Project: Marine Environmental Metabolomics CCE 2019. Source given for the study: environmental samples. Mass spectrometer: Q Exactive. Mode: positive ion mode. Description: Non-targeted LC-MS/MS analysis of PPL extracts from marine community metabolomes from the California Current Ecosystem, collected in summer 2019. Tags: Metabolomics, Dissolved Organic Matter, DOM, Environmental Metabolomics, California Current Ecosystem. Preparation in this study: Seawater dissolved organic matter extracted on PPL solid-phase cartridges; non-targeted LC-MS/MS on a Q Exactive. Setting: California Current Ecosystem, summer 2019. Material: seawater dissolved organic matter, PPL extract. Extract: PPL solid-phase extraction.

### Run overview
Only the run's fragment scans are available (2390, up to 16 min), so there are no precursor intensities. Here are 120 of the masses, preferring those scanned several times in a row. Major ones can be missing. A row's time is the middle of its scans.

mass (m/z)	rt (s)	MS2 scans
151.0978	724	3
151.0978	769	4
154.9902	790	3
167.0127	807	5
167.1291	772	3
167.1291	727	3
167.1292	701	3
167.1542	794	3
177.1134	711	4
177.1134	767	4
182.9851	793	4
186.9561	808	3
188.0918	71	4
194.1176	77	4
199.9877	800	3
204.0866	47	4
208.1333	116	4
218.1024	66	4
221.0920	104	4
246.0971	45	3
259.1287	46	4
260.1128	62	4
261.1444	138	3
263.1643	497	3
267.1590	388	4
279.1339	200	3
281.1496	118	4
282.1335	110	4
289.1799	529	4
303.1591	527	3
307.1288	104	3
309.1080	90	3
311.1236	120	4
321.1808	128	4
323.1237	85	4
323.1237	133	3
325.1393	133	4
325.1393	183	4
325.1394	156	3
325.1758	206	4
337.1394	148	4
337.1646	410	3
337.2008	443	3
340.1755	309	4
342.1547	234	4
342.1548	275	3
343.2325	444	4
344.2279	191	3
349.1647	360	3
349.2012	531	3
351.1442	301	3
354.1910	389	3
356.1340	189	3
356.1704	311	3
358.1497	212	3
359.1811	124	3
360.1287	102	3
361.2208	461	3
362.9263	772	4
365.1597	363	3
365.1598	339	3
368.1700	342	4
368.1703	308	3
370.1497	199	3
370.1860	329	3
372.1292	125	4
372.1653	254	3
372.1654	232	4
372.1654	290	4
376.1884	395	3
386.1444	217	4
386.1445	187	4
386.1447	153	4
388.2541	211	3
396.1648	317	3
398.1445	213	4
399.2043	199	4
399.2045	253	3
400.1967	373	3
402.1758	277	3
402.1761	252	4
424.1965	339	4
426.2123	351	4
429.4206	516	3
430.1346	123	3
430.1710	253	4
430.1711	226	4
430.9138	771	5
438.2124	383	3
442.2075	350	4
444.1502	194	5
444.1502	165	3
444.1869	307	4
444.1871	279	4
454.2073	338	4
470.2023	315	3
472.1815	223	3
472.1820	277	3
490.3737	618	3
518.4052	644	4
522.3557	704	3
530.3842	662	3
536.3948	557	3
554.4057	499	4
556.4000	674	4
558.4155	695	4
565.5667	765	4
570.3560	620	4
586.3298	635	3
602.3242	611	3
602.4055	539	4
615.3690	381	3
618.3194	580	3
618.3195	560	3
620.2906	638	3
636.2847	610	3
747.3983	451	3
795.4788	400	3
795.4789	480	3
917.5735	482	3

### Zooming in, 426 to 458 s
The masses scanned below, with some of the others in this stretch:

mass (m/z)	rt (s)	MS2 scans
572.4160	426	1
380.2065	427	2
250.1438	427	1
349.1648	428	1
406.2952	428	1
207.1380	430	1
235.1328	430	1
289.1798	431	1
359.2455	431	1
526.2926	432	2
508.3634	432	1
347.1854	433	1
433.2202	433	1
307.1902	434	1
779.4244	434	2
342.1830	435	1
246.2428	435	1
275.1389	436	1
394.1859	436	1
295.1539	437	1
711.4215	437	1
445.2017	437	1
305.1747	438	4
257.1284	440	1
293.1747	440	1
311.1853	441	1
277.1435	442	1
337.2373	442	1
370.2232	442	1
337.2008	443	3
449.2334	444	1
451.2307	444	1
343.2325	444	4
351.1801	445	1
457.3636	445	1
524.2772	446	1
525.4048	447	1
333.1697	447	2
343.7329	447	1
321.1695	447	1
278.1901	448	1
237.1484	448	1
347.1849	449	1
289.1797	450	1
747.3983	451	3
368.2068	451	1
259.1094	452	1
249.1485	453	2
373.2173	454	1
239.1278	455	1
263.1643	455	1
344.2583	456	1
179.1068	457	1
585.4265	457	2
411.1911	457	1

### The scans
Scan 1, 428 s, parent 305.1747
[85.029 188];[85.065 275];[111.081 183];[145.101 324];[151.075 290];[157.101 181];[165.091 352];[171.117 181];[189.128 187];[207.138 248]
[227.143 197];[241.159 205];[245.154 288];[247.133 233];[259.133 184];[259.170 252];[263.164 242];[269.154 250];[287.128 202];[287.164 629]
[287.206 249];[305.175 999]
Ion formula C18H25O4+; adduct and structure open. Estimated probability 1.00.

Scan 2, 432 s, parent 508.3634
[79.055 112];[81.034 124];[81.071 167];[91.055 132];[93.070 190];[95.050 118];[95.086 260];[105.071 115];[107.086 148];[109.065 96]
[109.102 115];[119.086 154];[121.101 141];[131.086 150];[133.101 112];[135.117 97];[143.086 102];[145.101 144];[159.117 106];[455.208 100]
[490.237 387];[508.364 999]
Fragment formulas: 131.086 C10H11+, 119.086 C9H11+, 107.086 C8H11+, 95.086 C7H11+, 93.070 C7H9+, 81.071 C6H9+. Ion formula C29H50NO6+; adduct and structure open. Estimated probability 0.99.

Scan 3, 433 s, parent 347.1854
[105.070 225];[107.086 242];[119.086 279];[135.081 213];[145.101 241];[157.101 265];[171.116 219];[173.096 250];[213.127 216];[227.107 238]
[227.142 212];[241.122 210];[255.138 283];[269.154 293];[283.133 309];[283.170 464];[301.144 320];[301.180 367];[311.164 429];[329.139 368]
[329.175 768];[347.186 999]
Ion formula C20H27O5+; adduct and structure open. Estimated probability 1.00.

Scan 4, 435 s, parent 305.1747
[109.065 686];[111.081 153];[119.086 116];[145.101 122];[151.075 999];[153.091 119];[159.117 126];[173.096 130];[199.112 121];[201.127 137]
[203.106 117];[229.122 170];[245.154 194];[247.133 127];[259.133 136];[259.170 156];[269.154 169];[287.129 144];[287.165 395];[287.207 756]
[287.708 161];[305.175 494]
Ion formula C18H25O4+; adduct and structure open. Estimated probability 1.00.

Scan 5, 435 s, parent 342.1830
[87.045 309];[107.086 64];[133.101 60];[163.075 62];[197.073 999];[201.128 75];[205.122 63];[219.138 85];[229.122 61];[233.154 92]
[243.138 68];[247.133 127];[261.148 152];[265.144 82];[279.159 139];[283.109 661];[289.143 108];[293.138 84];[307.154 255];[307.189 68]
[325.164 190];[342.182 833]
Mass differences fit C3H9N to 283.109. Small ions: 107.086 C8H11+, 87.045 C4H7O2+. Formula: undetermined. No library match.

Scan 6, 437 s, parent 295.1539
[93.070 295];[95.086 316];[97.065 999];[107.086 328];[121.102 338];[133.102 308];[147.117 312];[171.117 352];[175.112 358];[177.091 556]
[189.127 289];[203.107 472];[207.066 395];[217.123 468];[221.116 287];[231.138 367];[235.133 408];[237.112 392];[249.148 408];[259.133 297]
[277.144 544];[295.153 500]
Assigned ions: 177.091 C11H13O2+, 97.065 C6H9O+. Ion formula C16H23O5+; adduct and structure open. Estimated probability 1.00.

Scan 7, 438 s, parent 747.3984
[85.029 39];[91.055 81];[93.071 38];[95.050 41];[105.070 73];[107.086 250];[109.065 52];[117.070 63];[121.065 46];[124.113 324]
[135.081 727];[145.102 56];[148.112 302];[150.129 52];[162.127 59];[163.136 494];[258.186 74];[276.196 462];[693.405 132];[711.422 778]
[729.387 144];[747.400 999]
Assigned ions: 711.422 C33H56FN8O8+, 135.081 C9H11O+. Level 4: C33H57ClFN8O8+.

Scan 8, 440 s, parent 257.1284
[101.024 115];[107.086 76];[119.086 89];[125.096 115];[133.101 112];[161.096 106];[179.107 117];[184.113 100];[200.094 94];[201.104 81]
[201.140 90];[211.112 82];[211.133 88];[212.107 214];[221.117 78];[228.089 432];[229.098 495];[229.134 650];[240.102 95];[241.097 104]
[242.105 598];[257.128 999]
Assigned ions: 229.134 C14H17N2O+, 229.098 C13H13N2O2+, 212.107 C14H14NO+, 179.107 C11H15O2+, 161.096 C11H13O+, 125.096 C8H13O+. Ion formula C15H17N2O2+; adduct and structure open. Estimated probability 1.00.

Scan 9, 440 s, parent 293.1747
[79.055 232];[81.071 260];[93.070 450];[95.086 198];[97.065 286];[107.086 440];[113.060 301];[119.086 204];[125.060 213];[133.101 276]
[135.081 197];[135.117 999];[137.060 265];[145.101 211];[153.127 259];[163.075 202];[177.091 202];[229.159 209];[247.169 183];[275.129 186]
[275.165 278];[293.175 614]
Fragments: 275.165 C17H23O3+, 135.117 C10H15+, 113.060 C6H9O2+, 107.086 C8H11+, 97.065 C6H9O+, 93.070 C7H9+. Ion formula C17H25O4+; adduct and structure open. Estimated probability 1.00.

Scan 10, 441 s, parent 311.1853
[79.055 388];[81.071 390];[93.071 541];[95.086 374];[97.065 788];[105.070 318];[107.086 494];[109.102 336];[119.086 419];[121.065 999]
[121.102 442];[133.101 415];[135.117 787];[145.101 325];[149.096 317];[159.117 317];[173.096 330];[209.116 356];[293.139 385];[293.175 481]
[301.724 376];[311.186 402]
Ion formula C17H27O5+; adduct and structure open. Estimated probability 0.99.

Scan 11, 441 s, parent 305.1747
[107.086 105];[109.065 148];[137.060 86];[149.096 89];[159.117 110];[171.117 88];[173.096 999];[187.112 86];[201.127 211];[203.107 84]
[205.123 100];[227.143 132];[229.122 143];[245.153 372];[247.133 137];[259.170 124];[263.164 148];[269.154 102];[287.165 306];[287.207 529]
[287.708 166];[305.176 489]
Fragment formulas: 287.165 C18H23O3+, 245.153 C16H21O2+, 173.096 C12H13O+. Ion formula C18H25O4+; adduct and structure open. Estimated probability 0.99.

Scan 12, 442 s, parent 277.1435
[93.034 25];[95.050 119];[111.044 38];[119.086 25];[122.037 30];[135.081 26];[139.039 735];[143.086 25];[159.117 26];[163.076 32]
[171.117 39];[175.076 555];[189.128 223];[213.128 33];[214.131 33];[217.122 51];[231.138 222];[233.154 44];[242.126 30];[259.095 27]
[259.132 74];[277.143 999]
Ion formula C16H21O4+; adduct and structure open. Estimated probability 1.00.

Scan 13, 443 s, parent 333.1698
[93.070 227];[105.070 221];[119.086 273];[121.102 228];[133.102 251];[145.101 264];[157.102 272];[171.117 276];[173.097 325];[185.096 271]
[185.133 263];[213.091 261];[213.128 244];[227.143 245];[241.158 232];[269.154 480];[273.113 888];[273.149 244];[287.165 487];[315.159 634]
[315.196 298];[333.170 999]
Ion formula C19H25O5+; adduct and structure open. Estimated probability 1.00.

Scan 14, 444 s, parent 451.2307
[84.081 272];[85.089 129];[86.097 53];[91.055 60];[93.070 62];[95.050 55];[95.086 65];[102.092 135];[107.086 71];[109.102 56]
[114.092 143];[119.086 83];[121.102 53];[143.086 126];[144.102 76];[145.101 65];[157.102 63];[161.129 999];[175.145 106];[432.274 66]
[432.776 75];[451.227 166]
Small ions: 161.129 C7H17N2O2+, 143.086 C11H11+, 114.092 C6H12NO+, 102.092 C5H12NO+, 84.081 C5H10N+. Formula: undetermined. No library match.

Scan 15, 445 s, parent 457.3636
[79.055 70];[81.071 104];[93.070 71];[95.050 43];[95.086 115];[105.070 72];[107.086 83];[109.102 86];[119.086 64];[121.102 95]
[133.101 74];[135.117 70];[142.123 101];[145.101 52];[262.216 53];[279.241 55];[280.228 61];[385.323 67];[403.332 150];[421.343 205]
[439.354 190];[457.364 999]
Assigned product ions: 439.354 C25H47N2O4+, 421.343 C25H45N2O3+, 142.123 C8H16NO+, 121.102 C9H13+, 95.086 C7H11+, 81.071 C6H9+. C25H49N2O5+; most likely C25H48N2O5 as [M+H]+. No structure assigned. Estimated probability 0.78.

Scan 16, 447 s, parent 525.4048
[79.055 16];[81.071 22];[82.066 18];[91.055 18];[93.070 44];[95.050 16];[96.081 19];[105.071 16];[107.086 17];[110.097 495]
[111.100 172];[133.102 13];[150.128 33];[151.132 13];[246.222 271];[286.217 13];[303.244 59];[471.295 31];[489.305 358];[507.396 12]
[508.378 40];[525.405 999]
Ion formula C33H53N2O3+; adduct and structure open. Estimated probability 0.91.

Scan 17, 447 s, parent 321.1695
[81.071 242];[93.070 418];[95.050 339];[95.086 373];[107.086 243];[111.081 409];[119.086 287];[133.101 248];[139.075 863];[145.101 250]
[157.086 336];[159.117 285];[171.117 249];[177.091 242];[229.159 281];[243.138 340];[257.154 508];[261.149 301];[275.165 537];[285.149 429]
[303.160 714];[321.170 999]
C18H25O5+; most likely C18H24O5 as [M+H]+. No structure assigned. Estimated probability 0.84.

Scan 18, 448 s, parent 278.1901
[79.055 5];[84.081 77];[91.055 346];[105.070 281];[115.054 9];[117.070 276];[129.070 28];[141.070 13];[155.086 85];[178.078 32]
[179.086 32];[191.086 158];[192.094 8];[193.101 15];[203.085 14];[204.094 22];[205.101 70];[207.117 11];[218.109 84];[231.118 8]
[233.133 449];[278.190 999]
Neutral losses: C2H7N (dimethylamine or ethylamine) to 233.133. Characteristic ions: 91.055 benzyl/tropylium. [M+H]+ of Amitriptyline (C20H23N); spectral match. CN(C)CCC=C1c2ccccc2CCc2ccccc21

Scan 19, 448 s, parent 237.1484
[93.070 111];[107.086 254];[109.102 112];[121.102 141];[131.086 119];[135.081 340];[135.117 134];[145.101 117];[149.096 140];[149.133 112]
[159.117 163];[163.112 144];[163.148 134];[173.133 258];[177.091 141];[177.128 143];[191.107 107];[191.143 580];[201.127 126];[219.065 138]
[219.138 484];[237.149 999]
C14H21O3+; most likely C14H20O3 as [M+H]+. No structure assigned. Estimated probability 0.80.

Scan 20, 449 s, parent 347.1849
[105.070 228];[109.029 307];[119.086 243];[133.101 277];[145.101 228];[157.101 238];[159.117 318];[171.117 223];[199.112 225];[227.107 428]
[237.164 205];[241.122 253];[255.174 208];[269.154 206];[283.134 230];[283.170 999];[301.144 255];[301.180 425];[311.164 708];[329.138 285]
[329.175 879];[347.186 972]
Ion formula C20H27O5+; adduct and structure open. Estimated probability 0.99.

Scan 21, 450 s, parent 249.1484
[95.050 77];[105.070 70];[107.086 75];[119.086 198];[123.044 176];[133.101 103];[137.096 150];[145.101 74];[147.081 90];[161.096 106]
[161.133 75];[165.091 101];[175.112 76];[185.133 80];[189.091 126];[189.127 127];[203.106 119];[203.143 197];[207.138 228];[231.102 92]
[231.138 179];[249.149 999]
Ion formula C15H21O3+; adduct and structure open. Estimated probability 1.00.

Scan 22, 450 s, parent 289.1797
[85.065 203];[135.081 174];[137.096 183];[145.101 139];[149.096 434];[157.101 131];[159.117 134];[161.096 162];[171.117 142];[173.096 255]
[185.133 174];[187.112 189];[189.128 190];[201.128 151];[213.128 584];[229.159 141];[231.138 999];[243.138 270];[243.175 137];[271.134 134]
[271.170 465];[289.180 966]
Peaks explained: 271.170 C18H23O2+, 231.138 C15H19O2+, 213.128 C15H17O+, 149.096 C10H13O+. Ion formula C18H25O3+; adduct and structure open. Estimated probability 1.00.

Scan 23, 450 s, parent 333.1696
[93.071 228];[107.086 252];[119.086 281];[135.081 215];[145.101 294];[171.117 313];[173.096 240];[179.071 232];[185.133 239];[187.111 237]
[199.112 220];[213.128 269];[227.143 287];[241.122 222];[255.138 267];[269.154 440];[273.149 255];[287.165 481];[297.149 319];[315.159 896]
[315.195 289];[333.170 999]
Ion formula C19H25O5+; adduct and structure open. Estimated probability 1.00.

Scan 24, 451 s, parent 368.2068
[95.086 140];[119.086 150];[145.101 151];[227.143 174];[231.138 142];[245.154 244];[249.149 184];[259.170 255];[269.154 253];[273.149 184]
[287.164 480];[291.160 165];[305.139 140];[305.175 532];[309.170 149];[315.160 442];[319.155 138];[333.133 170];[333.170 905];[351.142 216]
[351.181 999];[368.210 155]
C19H30NO6+; most likely C19H26O6 as [M+NH4]+. No structure assigned. Estimated probability 0.95.

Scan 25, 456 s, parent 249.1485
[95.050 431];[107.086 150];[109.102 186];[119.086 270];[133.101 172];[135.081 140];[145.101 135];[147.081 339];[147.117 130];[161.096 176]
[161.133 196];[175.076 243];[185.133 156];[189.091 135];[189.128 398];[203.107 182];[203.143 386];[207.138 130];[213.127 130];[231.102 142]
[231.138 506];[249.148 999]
Assigned ions: 231.138 C15H19O2+, 203.143 C14H19O+, 189.128 C13H17O+, 147.081 C10H11O+, 119.086 C9H11+, 95.050 C6H7O+. C15H21O3+; most likely C15H20O3 as [M+H]+. No structure assigned. Estimated probability 0.81.

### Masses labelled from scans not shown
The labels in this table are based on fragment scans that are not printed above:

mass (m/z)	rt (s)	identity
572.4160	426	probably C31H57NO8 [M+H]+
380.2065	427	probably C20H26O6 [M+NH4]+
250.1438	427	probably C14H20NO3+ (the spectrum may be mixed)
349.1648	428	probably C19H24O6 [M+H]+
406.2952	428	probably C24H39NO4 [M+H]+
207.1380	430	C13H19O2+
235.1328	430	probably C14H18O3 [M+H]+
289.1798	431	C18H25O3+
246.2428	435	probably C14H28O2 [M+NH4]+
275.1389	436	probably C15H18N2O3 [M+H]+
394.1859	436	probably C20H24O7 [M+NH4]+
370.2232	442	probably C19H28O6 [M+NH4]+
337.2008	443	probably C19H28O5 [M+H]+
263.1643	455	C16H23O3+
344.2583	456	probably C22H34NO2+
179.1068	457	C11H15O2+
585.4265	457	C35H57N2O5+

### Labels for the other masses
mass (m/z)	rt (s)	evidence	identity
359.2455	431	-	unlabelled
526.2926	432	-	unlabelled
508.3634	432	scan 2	C29H50NO6+
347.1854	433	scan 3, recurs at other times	C20H27O5+ (perhaps background, or a peak's tail)
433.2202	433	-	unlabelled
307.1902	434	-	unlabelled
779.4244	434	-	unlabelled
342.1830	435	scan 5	unlabelled
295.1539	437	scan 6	C16H23O5+
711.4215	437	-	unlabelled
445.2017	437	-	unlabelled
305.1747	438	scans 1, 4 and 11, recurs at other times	C18H25O4+ (perhaps background, or a peak's tail)
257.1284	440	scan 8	C15H17N2O2+
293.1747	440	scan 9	C17H25O4+
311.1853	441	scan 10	C17H27O5+
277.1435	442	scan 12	C16H21O4+
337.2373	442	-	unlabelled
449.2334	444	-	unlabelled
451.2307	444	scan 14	unlabelled
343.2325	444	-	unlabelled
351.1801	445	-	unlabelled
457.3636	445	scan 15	probably C25H48N2O5 [M+H]+
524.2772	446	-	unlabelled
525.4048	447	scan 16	C33H53N2O3+
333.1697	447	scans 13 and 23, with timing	probably [M+H-H2O]+ of the molecule that gives 368.2068 (C19H26O6)
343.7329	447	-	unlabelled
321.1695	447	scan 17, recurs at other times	probably C18H24O5 [M+H]+ (perhaps background, or a peak's tail)
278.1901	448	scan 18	putatively Amitriptyline, C20H23N [M+H]+
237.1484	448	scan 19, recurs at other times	probably C14H20O3 [M+H]+ (perhaps background, or a peak's tail)
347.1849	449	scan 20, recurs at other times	C20H27O5+ (perhaps background, or a peak's tail)
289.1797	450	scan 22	C18H25O3+
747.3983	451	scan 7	C33H57ClFN8O8+
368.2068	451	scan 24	probably C19H26O6 [M+NH4]+
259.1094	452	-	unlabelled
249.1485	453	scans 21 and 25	probably C15H20O3 [M+H]+
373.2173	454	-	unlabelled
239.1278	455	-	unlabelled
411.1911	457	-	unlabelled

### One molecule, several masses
- At 451 s, 2 masses probably come from one molecule, C19H26O6: 368.2068 [M+NH4]+ and 333.1697 [M+H-H2O]+.